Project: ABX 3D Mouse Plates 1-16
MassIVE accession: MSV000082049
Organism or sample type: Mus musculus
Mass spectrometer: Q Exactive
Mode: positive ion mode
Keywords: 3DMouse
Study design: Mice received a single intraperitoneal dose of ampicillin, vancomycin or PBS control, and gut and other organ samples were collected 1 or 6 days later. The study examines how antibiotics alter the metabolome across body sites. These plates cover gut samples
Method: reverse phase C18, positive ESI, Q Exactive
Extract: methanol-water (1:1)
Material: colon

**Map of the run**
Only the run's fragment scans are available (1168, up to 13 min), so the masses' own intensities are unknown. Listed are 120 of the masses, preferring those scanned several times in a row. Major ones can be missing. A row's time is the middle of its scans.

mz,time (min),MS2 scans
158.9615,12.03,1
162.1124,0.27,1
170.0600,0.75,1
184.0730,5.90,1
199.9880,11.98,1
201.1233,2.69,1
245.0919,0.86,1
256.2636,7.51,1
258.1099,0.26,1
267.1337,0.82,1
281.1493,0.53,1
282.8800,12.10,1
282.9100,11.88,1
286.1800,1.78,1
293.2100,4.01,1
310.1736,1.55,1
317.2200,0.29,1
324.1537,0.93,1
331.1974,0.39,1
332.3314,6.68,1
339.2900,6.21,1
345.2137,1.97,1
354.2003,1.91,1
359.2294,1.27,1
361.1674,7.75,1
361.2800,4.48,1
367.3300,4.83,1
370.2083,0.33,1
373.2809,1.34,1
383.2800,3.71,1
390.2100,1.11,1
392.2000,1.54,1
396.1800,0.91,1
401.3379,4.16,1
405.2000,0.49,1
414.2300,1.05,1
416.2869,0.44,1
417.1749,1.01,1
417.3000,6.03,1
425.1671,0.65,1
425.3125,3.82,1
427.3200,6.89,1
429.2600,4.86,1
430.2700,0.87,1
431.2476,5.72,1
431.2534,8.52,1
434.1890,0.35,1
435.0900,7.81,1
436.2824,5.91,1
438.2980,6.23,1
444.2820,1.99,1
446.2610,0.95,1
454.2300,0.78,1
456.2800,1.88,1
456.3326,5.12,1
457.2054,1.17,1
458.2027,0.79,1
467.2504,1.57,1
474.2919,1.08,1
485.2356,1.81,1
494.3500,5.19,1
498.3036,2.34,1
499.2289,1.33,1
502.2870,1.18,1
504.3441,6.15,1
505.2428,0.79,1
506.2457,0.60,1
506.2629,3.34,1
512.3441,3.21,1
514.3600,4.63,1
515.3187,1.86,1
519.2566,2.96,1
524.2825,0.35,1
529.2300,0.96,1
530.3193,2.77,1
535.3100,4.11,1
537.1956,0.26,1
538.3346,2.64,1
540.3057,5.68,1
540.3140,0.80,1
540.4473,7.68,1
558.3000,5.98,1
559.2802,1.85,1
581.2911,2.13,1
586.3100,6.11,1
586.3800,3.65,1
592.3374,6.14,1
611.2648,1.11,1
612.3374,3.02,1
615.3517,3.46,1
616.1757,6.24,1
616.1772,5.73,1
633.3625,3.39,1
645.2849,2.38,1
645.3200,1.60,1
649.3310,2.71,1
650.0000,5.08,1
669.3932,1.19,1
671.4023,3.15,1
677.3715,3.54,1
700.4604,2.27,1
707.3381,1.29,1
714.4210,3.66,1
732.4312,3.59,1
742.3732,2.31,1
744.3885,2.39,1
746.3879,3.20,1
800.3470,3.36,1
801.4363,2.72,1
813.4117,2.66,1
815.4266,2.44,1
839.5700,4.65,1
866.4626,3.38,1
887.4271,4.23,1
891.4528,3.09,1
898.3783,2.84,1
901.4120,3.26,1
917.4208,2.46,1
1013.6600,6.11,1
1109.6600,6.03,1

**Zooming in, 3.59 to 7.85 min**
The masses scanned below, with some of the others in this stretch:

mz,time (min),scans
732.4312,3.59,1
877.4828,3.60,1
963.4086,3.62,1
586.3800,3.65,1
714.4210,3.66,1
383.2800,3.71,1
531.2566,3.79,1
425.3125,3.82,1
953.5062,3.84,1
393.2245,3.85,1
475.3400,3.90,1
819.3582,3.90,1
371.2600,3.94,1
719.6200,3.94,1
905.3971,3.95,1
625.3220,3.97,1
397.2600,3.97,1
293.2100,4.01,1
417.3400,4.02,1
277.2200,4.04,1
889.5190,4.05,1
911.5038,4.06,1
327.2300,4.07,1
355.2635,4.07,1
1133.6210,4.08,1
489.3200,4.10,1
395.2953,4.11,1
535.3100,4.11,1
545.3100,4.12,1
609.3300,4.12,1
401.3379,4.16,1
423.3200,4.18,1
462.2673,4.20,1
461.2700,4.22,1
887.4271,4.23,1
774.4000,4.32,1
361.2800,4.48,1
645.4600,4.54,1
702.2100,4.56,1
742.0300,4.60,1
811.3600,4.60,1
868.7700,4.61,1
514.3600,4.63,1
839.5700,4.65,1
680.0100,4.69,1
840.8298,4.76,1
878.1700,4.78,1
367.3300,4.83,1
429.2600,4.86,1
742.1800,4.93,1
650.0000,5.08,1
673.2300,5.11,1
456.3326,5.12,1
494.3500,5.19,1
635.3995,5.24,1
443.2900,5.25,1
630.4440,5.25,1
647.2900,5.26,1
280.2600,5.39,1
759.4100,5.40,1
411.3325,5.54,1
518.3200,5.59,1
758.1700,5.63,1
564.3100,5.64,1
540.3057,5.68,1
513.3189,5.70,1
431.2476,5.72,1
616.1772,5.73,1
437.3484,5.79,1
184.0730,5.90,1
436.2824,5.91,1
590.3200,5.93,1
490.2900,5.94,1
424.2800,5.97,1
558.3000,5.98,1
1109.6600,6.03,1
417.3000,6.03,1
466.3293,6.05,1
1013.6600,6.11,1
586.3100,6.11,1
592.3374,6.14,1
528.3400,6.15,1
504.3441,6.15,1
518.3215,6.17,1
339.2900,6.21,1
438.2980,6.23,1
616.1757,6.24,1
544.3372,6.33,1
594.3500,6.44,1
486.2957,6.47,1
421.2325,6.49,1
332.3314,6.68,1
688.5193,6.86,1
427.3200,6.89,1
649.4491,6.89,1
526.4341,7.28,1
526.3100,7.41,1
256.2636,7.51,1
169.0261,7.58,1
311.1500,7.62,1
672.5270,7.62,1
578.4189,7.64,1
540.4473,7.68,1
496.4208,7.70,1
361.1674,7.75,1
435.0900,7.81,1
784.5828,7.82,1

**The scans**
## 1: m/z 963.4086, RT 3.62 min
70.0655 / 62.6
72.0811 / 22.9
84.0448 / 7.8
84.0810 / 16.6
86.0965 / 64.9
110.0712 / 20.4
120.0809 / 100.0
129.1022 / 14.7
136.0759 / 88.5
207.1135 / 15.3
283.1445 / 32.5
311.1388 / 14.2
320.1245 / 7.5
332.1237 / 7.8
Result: Likely formula C46H58N8O15 ([M+H]+, ion C46H59N8O15+). (p = 0.95). Class: Polypeptides.
Annotated peaks:
70.0655 C4H8N+
72.0811 C4H10N+
84.0448 C4H6NO+
84.0810 C5H10N+
86.0965 C5H12N+
110.0712 C5H8N3+
120.0809 C8H10N+
136.0759 C8H10NO+
207.1135 C11H15N2O2+
283.1445 C17H19N2O2+
311.1388 C18H19N2O3+
332.1237 C16H18N3O5+

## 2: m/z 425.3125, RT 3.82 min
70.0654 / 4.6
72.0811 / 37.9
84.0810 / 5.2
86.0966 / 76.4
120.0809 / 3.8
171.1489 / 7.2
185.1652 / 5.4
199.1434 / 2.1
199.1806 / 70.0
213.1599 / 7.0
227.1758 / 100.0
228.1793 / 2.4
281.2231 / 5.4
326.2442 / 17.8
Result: Tentative composition C22H41N4O4+. (p = 0.59).
Annotated peaks:
70.0654 C4H8N+
72.0811 C4H10N+
84.0810 C5H10N+
86.0966 C5H12N+
171.1489 C9H19N2O+
185.1652 C10H21N2O+
199.1806 C11H23N2O+
213.1599 C11H21N2O2+
227.1758 C12H23N2O2+
281.2231 C16H29N2O2+
326.2442 C17H32N3O3+ loss of C5H9NO

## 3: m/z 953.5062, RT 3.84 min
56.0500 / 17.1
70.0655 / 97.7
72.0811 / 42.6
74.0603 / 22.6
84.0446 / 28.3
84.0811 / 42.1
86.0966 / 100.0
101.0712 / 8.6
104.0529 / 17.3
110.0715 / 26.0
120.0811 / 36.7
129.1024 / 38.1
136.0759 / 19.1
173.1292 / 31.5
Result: Likely formula C44H70N10O12 ([M+Na]+, ion C44H70N10NaO12+). Another ion of the same compound would help confirm this. (p = 0.73).
Annotated peaks:
56.0500 C3H6N+
70.0655 C4H8N+
72.0811 C4H10N+
74.0603 C3H8NO+
84.0446 C4H6NO+
84.0811 C5H10N+
86.0966 C5H12N+
101.0712 C4H9N2O+
110.0715 C5H8N3+
120.0811 C8H10N+
136.0759 C8H10NO+
173.1292 C8H17N2O2+

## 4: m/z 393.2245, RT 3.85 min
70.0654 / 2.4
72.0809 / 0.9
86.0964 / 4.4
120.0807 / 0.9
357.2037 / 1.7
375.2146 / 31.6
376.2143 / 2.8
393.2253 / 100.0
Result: Neutral losses: H2O to 375.2146. By mass alone: 86.0964 C5H12N+, 70.0654 C4H8N+. Formula: undetermined. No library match.

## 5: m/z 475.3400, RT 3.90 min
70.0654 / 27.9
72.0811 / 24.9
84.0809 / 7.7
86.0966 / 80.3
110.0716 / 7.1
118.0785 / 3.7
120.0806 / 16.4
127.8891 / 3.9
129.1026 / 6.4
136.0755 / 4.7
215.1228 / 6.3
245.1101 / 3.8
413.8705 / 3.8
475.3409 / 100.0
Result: By mass alone: 136.0755 C8H10NO+, 120.0806 C8H10N+, 110.0716 C5H8N3+, 86.0966 C5H12N+, 84.0809 C5H10N+, 72.0811 C4H10N+, 70.0654 C4H8N+. Formula: undetermined. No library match.

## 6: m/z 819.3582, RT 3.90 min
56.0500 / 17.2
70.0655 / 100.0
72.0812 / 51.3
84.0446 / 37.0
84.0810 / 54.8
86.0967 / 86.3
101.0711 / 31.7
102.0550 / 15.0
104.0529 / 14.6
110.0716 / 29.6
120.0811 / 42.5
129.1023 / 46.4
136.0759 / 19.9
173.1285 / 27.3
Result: By mass alone: 173.1285 C8H17N2O2+, 136.0759 C8H10NO+, 120.0811 C8H10N+, 110.0716 C5H8N3+, 102.0550 C4H8NO2+, 101.0711 C4H9N2O+, 86.0967 C5H12N+, 84.0810 C5H10N+, 84.0446 C4H6NO+, 72.0812 C4H10N+, 70.0655 C4H8N+, 56.0500 C3H6N+. Formula: undetermined. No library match.

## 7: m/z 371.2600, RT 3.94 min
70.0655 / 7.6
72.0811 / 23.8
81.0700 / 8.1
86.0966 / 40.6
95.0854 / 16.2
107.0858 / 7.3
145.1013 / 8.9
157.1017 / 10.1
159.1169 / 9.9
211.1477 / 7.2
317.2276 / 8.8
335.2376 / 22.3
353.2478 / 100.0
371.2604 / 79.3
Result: By mass alone: 159.1169 C12H15+, 157.1017 C12H13+, 145.1013 C11H13+, 107.0858 C8H11+, 95.0854 C7H11+, 86.0966 C5H12N+, 81.0700 C6H9+, 72.0811 C4H10N+, 70.0655 C4H8N+. Formula: undetermined. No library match.

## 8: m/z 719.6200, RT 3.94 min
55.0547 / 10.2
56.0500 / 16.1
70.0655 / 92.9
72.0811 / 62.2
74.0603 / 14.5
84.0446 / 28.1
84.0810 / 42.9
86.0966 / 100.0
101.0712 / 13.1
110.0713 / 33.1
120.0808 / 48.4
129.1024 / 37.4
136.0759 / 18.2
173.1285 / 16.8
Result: By mass alone: 173.1285 C8H17N2O2+, 136.0759 C8H10NO+, 120.0808 C8H10N+, 110.0713 C5H8N3+, 101.0712 C4H9N2O+, 86.0966 C5H12N+, 84.0810 C5H10N+, 84.0446 C4H6NO+, 74.0603 C3H8NO+, 72.0811 C4H10N+, 70.0655 C4H8N+, 56.0500 C3H6N+, 55.0547 C4H7+. Formula: undetermined. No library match.

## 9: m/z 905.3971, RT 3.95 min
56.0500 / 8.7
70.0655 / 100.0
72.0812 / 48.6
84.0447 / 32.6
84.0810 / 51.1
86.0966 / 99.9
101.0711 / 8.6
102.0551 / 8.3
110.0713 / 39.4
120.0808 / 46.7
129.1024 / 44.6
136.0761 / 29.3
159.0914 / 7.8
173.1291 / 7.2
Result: By mass alone: 173.1291 C8H17N2O2+, 159.0914 C10H11N2+, 136.0761 C8H10NO+, 120.0808 C8H10N+, 110.0713 C5H8N3+, 102.0551 C4H8NO2+, 101.0711 C4H9N2O+, 86.0966 C5H12N+, 84.0810 C5H10N+, 84.0447 C4H6NO+, 72.0812 C4H10N+, 70.0655 C4H8N+, 56.0500 C3H6N+. Formula: undetermined. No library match.

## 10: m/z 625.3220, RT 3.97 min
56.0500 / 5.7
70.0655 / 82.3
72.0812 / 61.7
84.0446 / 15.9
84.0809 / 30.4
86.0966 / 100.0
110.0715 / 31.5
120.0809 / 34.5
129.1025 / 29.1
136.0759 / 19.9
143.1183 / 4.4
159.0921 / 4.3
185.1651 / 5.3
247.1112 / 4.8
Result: Tentative composition C31H46N4NaO8+. Another ion of the same compound would help confirm this. (p = 0.80).
Annotated peaks:
56.0500 C3H6N+
70.0655 C4H8N+
72.0812 C4H10N+
84.0446 C4H6NO+
84.0809 C5H10N+
86.0966 C5H12N+
110.0715 C5H8N3+
120.0809 C8H10N+
136.0759 C8H10NO+
143.1183 C7H15N2O+
159.0921 C10H11N2+
185.1651 C10H21N2O+
247.1112 C18H15O+

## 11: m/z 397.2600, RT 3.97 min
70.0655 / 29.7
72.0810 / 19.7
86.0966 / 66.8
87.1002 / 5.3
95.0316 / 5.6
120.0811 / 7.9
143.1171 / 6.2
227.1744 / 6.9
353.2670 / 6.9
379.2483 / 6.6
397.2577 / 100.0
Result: Formula candidates: C23H33N4O2+, score 0.67. If right, neutral C23H32N4O2, [M+H]+. If C23H33N4O2+: fragments: 379.2483 C23H31N4O+, 143.1171 C7H15N2O+, 120.0811 C8H10N+, 86.0966 C5H12N+, 72.0810 C4H10N+, 70.0655 C4H8N+. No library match.

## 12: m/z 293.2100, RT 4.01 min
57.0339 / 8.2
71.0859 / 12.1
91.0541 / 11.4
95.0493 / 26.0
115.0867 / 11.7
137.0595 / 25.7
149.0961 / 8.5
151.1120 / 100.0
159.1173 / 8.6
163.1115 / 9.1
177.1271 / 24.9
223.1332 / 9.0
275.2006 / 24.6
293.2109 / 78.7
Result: Tentative composition C18H29O3+. (p = 0.73).
Annotated peaks:
57.0339 C3H5O+
71.0859 C5H11+
91.0541 C7H7+
95.0493 C6H7O+
137.0595 C8H9O2+
149.0961 C10H13O+
151.1120 C10H15O+
159.1173 C12H15+
163.1115 C11H15O+
177.1271 C12H17O+
223.1332 C13H19O3+ loss of C5H10
275.2006 C18H27O2+ loss of H2O
293.2109 C18H29O3+ (precursor)

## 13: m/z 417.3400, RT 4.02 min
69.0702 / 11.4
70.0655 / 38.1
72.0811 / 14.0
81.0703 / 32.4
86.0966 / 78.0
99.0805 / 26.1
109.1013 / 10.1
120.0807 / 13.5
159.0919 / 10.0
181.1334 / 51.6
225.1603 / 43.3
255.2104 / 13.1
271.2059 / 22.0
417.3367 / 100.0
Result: By mass alone: 159.0919 C10H11N2+, 120.0807 C8H10N+, 109.1013 C8H13+, 99.0805 C6H11O+, 86.0966 C5H12N+, 81.0703 C6H9+, 72.0811 C4H10N+, 70.0655 C4H8N+, 69.0702 C5H9+. Formula: undetermined. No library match.

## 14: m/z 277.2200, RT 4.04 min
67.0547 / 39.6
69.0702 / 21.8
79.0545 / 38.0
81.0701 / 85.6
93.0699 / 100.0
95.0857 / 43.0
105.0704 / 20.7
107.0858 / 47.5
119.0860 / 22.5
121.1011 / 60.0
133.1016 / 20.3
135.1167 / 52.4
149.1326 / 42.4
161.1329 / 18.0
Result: By mass alone: 69.0702 C5H9+, 67.0547 C5H7+. Formula candidates: C15H33O2S+, score 0.09. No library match.

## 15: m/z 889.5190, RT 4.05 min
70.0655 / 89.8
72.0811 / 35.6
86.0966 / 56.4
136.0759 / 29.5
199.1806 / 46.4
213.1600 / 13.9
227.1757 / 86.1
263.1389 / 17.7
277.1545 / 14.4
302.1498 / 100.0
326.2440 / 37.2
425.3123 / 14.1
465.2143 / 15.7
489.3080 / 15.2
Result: Tentatively CC(C)CC(N)C(=O)NC(CC(C)C)C(=O)NC(C(=O)NC(C(=O)NC(Cc1ccc(O)cc1)C(=O)N1CCCC1C(=O)NC(Cc1c[nH]c2ccccc12)C(=O)O)C(C)C)C(C)C or a related isomer (C47H68N8O9, [M+H]+). (p = 0.63).
Annotated peaks:
70.0655 C4H8N+
72.0811 C4H10N+
86.0966 C5H12N+
136.0759 C8H10NO+
199.1806 C11H23N2O+
213.1600 C11H21N2O2+
227.1757 C12H23N2O2+
263.1389 C14H19N2O3+
277.1545 C15H21N2O3+
302.1498 C16H20N3O3+
326.2440 C17H32N3O3+

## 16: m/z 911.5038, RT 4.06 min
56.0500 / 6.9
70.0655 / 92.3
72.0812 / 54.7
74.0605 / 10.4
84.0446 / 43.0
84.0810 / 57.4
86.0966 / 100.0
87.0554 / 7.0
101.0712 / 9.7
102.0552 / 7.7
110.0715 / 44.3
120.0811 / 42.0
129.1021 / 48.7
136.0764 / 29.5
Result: Comes out with scan 15, and together they fit one molecule, C47H68N8O9, as [M+H]+ there and [M+Na]+ here. Tentatively CC(C)CC(N)C(=O)NC(CC(C)C)C(=O)NC(C(=O)NC(C(=O)NC(Cc1ccc(O)cc1)C(=O)N1CCCC1C(=O)NC(Cc1c[nH]c2ccccc12)C(=O)O)C(C)C)C(C)C or a related isomer (C47H68N8O9, [M+Na]+). Another ion of the same compound would help confirm this. (p = 0.55).
Annotated peaks:
56.0500 C3H6N+
70.0655 C4H8N+
72.0812 C4H10N+
74.0605 C3H8NO+
84.0446 C4H6NO+
84.0810 C5H10N+
86.0966 C5H12N+
87.0554 C3H7N2O+
101.0712 C4H9N2O+
102.0552 C4H8NO2+
110.0715 C5H8N3+
120.0811 C8H10N+
136.0764 C8H10NO+

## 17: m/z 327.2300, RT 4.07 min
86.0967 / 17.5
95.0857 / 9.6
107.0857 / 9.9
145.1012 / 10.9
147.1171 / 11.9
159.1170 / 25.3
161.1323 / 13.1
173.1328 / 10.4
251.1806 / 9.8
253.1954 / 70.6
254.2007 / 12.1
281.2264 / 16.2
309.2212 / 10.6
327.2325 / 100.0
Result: By mass alone: 173.1328 C13H17+, 161.1323 C12H17+, 159.1170 C12H15+, 147.1171 C11H15+, 145.1012 C11H13+, 107.0857 C8H11+, 95.0857 C7H11+, 86.0967 C5H12N+. Formula: undetermined. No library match.

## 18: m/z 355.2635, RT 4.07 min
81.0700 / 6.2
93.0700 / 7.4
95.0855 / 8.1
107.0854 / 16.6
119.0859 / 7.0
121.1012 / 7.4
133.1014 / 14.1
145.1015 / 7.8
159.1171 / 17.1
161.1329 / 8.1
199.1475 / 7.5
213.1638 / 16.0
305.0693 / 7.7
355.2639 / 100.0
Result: By mass alone: 161.1329 C12H17+, 159.1171 C12H15+, 145.1015 C11H13+, 133.1014 C10H13+, 121.1012 C9H13+, 119.0859 C9H11+, 107.0854 C8H11+, 95.0855 C7H11+, 93.0700 C7H9+, 81.0700 C6H9+. Formula: undetermined. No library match.

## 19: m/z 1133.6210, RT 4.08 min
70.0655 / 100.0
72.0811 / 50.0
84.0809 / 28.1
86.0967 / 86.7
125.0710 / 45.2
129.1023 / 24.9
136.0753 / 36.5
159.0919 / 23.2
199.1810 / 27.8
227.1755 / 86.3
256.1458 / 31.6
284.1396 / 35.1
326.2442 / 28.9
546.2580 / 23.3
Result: By mass alone: 159.0919 C10H11N2+, 125.0710 C6H9N2O+, 86.0967 C5H12N+, 84.0809 C5H10N+, 72.0811 C4H10N+, 70.0655 C4H8N+. Formula: undetermined. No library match.

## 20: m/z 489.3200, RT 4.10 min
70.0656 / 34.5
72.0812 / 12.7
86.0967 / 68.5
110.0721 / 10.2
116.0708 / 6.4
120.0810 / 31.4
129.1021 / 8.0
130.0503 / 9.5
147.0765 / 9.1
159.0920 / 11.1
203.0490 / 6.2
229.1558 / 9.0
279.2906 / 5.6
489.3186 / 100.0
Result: By mass alone: 159.0920 C10H11N2+, 147.0765 C5H11N2O3+, 130.0503 C5H8NO3+, 120.0810 C8H10N+, 116.0708 C5H10NO2+, 86.0967 C5H12N+, 72.0812 C4H10N+, 70.0656 C4H8N+. Formula: undetermined. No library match.

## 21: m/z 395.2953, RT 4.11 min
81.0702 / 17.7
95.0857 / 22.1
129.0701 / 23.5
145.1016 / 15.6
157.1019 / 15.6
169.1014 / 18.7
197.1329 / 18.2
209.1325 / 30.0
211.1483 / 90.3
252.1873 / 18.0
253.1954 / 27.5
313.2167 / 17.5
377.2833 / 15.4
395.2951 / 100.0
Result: By mass alone: 169.1014 C13H13+, 157.1019 C12H13+, 145.1016 C11H13+, 129.0701 C10H9+, 95.0857 C7H11+, 81.0702 C6H9+. Formula: undetermined. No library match.

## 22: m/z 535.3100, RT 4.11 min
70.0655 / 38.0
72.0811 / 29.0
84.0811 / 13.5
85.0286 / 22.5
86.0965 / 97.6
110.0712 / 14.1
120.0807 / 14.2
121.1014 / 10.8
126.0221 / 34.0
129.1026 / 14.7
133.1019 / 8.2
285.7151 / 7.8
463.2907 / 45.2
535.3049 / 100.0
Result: By mass alone: 133.1019 C10H13+, 121.1014 C9H13+, 120.0807 C8H10N+, 110.0712 C5H8N3+, 86.0965 C5H12N+, 85.0286 C4H5O2+, 84.0811 C5H10N+, 72.0811 C4H10N+, 70.0655 C4H8N+. Formula: undetermined. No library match.

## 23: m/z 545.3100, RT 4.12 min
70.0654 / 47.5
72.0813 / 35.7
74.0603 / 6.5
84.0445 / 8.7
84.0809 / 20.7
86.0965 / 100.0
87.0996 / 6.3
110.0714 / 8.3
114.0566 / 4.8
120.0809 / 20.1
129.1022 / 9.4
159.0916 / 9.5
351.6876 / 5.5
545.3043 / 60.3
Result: By mass alone: 159.0916 C10H11N2+, 120.0809 C8H10N+, 110.0714 C5H8N3+, 86.0965 C5H12N+, 84.0809 C5H10N+, 84.0445 C4H6NO+, 74.0603 C3H8NO+, 72.0813 C4H10N+, 70.0654 C4H8N+. Formula: undetermined. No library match.

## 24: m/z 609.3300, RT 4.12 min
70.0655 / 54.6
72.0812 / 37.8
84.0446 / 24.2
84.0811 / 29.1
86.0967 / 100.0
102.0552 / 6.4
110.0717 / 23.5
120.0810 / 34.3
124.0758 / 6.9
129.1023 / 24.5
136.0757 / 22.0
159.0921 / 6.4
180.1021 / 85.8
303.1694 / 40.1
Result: Tentative composition C33H45N4O7+. (p = 0.52).
Annotated peaks:
70.0655 C4H8N+
72.0812 C4H10N+
84.0446 C4H6NO+
84.0811 C5H10N+
86.0967 C5H12N+
102.0552 C4H8NO2+
110.0717 C5H8N3+
120.0810 C8H10N+
124.0758 C7H10NO+
136.0757 C8H10NO+
159.0921 C10H11N2+
180.1021 C10H14NO2+
303.1694 C17H23N2O3+

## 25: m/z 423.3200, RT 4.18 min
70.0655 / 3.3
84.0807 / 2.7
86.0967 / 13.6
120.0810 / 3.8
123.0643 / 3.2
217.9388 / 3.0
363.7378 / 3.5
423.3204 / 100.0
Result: Likely formula C22H44N2O4 ([M+Na]+, ion C22H44N2NaO4+). Another ion of the same compound would help confirm this. (p = 0.80).
Annotated peaks:
70.0655 C4H8N+
84.0807 C5H10N+
86.0967 C5H12N+
120.0810 C8H10N+
123.0643 C4H11O4+
423.3204 C22H44N2NaO4+ (precursor)

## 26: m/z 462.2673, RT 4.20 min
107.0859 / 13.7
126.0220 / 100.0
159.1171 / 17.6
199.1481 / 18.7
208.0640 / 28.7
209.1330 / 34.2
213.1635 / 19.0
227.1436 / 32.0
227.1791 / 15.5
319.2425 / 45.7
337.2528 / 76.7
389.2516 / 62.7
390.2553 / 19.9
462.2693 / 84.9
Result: Tentative composition C26H40NO4S+. (p = 0.64).
Annotated peaks:
107.0859 C8H11+
126.0220 C2H8NO3S+
159.1171 C12H15+
199.1481 C15H19+
208.0640 C7H14NO4S+
209.1330 C16H17+
213.1635 C16H21+
227.1436 C16H19O+
227.1791 C17H23+
319.2425 C24H31+
337.2528 C24H33O+
389.2516 C24H37O2S+ loss of C2H3NO2
462.2693 C26H40NO4S+ (precursor)

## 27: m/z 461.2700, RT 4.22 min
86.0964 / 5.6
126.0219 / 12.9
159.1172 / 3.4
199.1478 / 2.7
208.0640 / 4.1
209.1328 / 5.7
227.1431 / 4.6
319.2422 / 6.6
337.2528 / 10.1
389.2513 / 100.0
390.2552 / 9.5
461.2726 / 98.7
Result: Likely formula C21H42O9 ([M+Na]+, ion C21H42NaO9+). This scan alone may not settle the call. (p = 0.77).
Candidates for C21H42O9 [M+Na]+, with the chance of each:
CCCCCCOCCOCCOCCOCCOCCOCCOCCC(=O)O (0.28)
CC(O)COC(C)COC(C)COC(C)COC(C)COC(C)COCCC(=O)O (0.12)
not listed (0.60)
Annotated peaks:
209.1328 C16H17+
227.1431 C16H19O+
389.2513 C18H38NaO7+ loss of C3H4O2
461.2726 C21H42NaO9+ (precursor)

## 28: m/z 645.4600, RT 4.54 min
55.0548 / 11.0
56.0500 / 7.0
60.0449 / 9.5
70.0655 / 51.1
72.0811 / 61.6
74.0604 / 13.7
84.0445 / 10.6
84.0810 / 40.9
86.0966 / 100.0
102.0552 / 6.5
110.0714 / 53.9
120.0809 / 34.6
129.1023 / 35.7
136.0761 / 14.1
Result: By mass alone: 136.0761 C8H10NO+, 120.0809 C8H10N+, 110.0714 C5H8N3+, 102.0552 C4H8NO2+, 86.0966 C5H12N+, 84.0810 C5H10N+, 84.0445 C4H6NO+, 74.0604 C3H8NO+, 72.0811 C4H10N+, 70.0655 C4H8N+, 60.0449 C2H6NO+, 56.0500 C3H6N+, 55.0548 C4H7+. Formula: undetermined. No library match.

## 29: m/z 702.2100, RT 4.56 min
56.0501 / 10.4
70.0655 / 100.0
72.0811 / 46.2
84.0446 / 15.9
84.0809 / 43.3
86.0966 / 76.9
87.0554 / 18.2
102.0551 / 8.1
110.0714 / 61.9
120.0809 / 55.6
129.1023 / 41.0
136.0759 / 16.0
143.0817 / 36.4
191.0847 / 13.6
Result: By mass alone: 143.0817 C6H11N2O2+, 136.0759 C8H10NO+, 120.0809 C8H10N+, 110.0714 C5H8N3+, 102.0551 C4H8NO2+, 87.0554 C3H7N2O+, 86.0966 C5H12N+, 84.0809 C5H10N+, 84.0446 C4H6NO+, 72.0811 C4H10N+, 70.0655 C4H8N+, 56.0501 C3H6N+. Formula: undetermined. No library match.

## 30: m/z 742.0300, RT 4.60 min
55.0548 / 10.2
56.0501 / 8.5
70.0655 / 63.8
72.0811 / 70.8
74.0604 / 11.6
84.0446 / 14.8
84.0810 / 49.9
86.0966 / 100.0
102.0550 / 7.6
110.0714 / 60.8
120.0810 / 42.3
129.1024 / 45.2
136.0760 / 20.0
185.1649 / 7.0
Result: By mass alone: 136.0760 C8H10NO+, 120.0810 C8H10N+, 110.0714 C5H8N3+, 102.0550 C4H8NO2+, 86.0966 C5H12N+, 84.0810 C5H10N+, 84.0446 C4H6NO+, 74.0604 C3H8NO+, 72.0811 C4H10N+, 70.0655 C4H8N+, 56.0501 C3H6N+, 55.0548 C4H7+. Formula: undetermined. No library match.

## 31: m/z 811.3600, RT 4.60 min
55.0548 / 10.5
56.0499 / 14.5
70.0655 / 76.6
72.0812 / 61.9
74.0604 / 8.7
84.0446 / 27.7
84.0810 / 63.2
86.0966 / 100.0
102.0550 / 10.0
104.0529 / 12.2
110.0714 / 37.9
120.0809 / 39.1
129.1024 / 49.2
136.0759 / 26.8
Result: By mass alone: 136.0759 C8H10NO+, 120.0809 C8H10N+, 110.0714 C5H8N3+, 102.0550 C4H8NO2+, 86.0966 C5H12N+, 84.0810 C5H10N+, 84.0446 C4H6NO+, 74.0604 C3H8NO+, 72.0812 C4H10N+, 70.0655 C4H8N+, 56.0499 C3H6N+, 55.0548 C4H7+. Formula: undetermined. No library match.

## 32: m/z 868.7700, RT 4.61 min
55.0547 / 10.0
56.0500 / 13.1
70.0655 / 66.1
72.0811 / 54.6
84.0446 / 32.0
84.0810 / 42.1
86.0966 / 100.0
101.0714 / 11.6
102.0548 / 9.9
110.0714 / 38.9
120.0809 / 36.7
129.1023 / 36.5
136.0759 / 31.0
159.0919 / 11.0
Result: By mass alone: 159.0919 C10H11N2+, 136.0759 C8H10NO+, 120.0809 C8H10N+, 110.0714 C5H8N3+, 102.0548 C4H8NO2+, 101.0714 C4H9N2O+, 86.0966 C5H12N+, 84.0810 C5H10N+, 84.0446 C4H6NO+, 72.0811 C4H10N+, 70.0655 C4H8N+, 56.0500 C3H6N+, 55.0547 C4H7+. Formula: undetermined. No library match.

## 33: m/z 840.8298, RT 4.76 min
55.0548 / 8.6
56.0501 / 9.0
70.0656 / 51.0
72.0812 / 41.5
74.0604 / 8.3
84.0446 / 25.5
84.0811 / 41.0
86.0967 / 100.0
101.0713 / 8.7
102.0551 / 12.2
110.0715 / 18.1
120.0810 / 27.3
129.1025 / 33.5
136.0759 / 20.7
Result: By mass alone: 136.0759 C8H10NO+, 120.0810 C8H10N+, 110.0715 C5H8N3+, 102.0551 C4H8NO2+, 101.0713 C4H9N2O+, 86.0967 C5H12N+, 84.0811 C5H10N+, 84.0446 C4H6NO+, 74.0604 C3H8NO+, 72.0812 C4H10N+, 70.0656 C4H8N+, 56.0501 C3H6N+, 55.0548 C4H7+. Formula: undetermined. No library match.

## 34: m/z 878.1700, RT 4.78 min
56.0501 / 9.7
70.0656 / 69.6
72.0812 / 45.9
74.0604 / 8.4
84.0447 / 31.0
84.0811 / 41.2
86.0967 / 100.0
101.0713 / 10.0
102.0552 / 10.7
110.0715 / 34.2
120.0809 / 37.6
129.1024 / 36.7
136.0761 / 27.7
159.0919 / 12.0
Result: By mass alone: 159.0919 C10H11N2+, 136.0761 C8H10NO+, 120.0809 C8H10N+, 110.0715 C5H8N3+, 102.0552 C4H8NO2+, 101.0713 C4H9N2O+, 86.0967 C5H12N+, 84.0811 C5H10N+, 84.0447 C4H6NO+, 74.0604 C3H8NO+, 72.0812 C4H10N+, 70.0656 C4H8N+, 56.0501 C3H6N+. Formula: undetermined. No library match.

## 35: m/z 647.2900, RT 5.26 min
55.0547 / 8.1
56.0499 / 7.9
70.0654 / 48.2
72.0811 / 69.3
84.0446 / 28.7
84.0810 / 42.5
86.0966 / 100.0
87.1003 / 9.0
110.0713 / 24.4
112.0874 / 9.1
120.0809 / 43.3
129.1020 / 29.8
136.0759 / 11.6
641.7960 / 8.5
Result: By mass alone: 136.0759 C8H10NO+, 120.0809 C8H10N+, 110.0713 C5H8N3+, 86.0966 C5H12N+, 84.0810 C5H10N+, 84.0446 C4H6NO+, 72.0811 C4H10N+, 70.0654 C4H8N+, 56.0499 C3H6N+, 55.0547 C4H7+. Formula: undetermined. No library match.

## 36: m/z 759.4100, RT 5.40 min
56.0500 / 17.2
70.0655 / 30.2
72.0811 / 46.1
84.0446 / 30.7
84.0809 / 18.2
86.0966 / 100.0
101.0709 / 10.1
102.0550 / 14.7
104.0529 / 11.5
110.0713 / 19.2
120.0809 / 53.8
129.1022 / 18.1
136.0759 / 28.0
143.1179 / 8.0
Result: By mass alone: 143.1179 C7H15N2O+, 136.0759 C8H10NO+, 120.0809 C8H10N+, 110.0713 C5H8N3+, 102.0550 C4H8NO2+, 101.0709 C4H9N2O+, 86.0966 C5H12N+, 84.0809 C5H10N+, 84.0446 C4H6NO+, 72.0811 C4H10N+, 70.0655 C4H8N+, 56.0500 C3H6N+. Formula: undetermined. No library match.

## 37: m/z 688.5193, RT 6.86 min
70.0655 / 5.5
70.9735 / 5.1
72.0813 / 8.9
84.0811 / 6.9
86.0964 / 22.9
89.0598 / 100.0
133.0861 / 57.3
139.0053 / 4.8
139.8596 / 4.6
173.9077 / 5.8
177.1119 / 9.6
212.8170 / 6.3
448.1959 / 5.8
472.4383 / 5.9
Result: Composition C34H74NO12+; not identified further. (p = 0.98). Class: Organooxygen compounds.
Annotated peaks:
89.0598 C4H9O2+
133.0861 C6H13O3+
177.1119 C8H17O4+

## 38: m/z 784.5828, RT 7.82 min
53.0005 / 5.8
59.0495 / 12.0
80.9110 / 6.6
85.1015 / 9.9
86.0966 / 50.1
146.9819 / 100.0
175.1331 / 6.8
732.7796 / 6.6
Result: Likely formula C42H84NO8P ([M+Na]+, ion C42H84NNaO8P+). (p = 0.91). Class: Glycerophospholipids.
Annotated peaks:
53.0005 CH2NaO+
59.0495 C3H7O+
85.1015 C6H13+
86.0966 C5H12N+
146.9819 C2H5NaO4P+
175.1331 C9H19O3+

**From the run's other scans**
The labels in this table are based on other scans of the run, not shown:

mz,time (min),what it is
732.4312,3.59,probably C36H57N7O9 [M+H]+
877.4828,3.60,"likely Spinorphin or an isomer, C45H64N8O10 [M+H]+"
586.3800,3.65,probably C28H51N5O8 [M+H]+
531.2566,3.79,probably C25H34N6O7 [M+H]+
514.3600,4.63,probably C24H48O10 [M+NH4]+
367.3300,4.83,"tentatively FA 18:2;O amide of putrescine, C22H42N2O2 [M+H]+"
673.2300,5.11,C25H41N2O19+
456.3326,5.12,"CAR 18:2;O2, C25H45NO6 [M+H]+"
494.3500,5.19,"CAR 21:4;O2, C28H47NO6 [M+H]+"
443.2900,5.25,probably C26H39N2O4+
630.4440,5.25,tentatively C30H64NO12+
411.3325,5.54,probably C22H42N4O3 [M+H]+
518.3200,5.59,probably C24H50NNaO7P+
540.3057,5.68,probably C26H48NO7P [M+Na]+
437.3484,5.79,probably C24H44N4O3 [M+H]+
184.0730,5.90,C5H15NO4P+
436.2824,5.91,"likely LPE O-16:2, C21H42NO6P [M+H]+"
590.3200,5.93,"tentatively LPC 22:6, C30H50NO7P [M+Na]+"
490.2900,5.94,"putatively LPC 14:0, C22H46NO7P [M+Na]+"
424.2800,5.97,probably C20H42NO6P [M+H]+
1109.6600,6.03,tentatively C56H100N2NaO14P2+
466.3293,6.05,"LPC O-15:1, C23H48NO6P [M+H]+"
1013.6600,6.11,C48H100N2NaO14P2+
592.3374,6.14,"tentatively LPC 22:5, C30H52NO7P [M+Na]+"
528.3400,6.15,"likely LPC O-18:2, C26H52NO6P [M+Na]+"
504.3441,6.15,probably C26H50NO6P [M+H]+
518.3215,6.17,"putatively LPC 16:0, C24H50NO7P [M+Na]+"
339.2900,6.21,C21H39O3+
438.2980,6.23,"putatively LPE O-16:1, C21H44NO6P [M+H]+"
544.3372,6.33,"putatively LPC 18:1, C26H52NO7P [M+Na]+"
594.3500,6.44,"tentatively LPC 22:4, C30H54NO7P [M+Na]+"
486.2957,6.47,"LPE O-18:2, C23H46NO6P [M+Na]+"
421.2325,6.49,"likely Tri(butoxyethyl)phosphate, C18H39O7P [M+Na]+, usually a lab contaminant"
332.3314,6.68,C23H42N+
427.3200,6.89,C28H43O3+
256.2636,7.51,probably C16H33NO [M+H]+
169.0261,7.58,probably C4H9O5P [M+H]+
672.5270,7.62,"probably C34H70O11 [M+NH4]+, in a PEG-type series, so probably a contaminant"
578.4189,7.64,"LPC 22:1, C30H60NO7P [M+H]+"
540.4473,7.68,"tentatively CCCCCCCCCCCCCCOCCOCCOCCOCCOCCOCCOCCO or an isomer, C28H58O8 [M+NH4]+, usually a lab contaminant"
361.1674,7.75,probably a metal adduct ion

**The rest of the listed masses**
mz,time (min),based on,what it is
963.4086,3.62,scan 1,probably C46H58N8O15 [M+H]+
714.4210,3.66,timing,probably [M+H-H2O]+ of the molecule that gives 732.4312 (C36H57N7O9)
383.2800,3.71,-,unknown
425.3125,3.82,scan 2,tentatively C22H41N4O4+
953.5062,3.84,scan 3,probably C44H70N10O12 [M+Na]+
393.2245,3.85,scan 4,unknown
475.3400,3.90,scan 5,unknown
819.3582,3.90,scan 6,unknown
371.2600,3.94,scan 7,unknown
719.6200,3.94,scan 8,unknown
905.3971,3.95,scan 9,unknown
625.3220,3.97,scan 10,tentatively C31H46N4NaO8+
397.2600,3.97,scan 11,unknown
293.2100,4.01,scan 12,tentatively C18H29O3+
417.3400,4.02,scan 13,unknown
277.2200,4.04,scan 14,unknown
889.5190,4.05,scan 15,"tentatively CC(C)CC(N)C(=O)NC(CC(C)C)C(=O)NC(C(=O)NC(C(=O)NC(Cc1ccc(O)cc1)C(=O)N1CCCC1C(=O)NC(Cc1c[nH]c2ccccc12)C(=O)O)C(C)C)C(C)C or an isomer, C47H68N8O9 [M+H]+"
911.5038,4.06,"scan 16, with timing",probably [M+Na]+ of the molecule that gives 889.5190 (C47H68N8O9)
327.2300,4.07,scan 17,unknown
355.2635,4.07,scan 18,unknown
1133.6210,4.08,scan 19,unknown
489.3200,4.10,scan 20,unknown
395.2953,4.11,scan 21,unknown
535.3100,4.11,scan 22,unknown
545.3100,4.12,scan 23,unknown
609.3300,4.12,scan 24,tentatively C33H45N4O7+
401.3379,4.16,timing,probably [M+H]+ of the molecule that gives 423.3200 (C22H44N2O4)
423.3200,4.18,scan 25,probably C22H44N2O4 [M+Na]+
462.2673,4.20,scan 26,tentatively C26H40NO4S+
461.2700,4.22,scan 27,probably C21H42O9 [M+Na]+
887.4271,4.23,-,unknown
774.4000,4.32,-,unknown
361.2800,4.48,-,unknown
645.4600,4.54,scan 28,unknown
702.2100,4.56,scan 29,unknown
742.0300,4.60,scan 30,unknown
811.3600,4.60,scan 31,unknown
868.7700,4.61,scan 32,unknown
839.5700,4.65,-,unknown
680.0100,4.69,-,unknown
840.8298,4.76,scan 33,unknown
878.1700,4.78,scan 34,unknown
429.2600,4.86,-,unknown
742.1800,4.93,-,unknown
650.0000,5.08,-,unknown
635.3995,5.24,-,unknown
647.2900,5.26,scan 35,unknown
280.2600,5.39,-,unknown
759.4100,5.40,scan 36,unknown
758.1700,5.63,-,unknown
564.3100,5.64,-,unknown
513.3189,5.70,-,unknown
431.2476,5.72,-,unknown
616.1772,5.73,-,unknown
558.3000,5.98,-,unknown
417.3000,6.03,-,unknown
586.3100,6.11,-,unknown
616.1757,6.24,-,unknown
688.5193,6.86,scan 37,"C34H74NO12+, in a PEG-type series, so probably a contaminant"
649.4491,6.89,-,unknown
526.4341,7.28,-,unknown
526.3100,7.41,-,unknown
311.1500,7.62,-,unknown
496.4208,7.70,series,"probably an ethoxylated polymer, one of a series 44.026 Da apart in neutral mass"
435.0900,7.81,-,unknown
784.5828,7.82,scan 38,probably C42H84NO8P [M+Na]+

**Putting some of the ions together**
- At 3.59 min, 2 masses probably come from one molecule, C36H57N7O9: 732.4312 [M+H]+ and 714.4210 [M+H-H2O]+.
- At 4.05 min, 2 masses probably come from one molecule, tentatively CC(C)CC(N)C(=O)NC(CC(C)C)C(=O)NC(C(=O)NC(C(=O)NC(Cc1ccc(O)cc1)C(=O)N1CCCC1C(=O)NC(Cc1c[nH]c2ccccc12)C(=O)O)C(C)C)C(C)C or an isomer (C47H68N8O9): 889.5190 [M+H]+ and 911.5038 [M+Na]+.
- At 4.18 min, 2 masses probably come from one molecule, C22H44N2O4: 423.3200 [M+Na]+ and 401.3379 [M+H]+.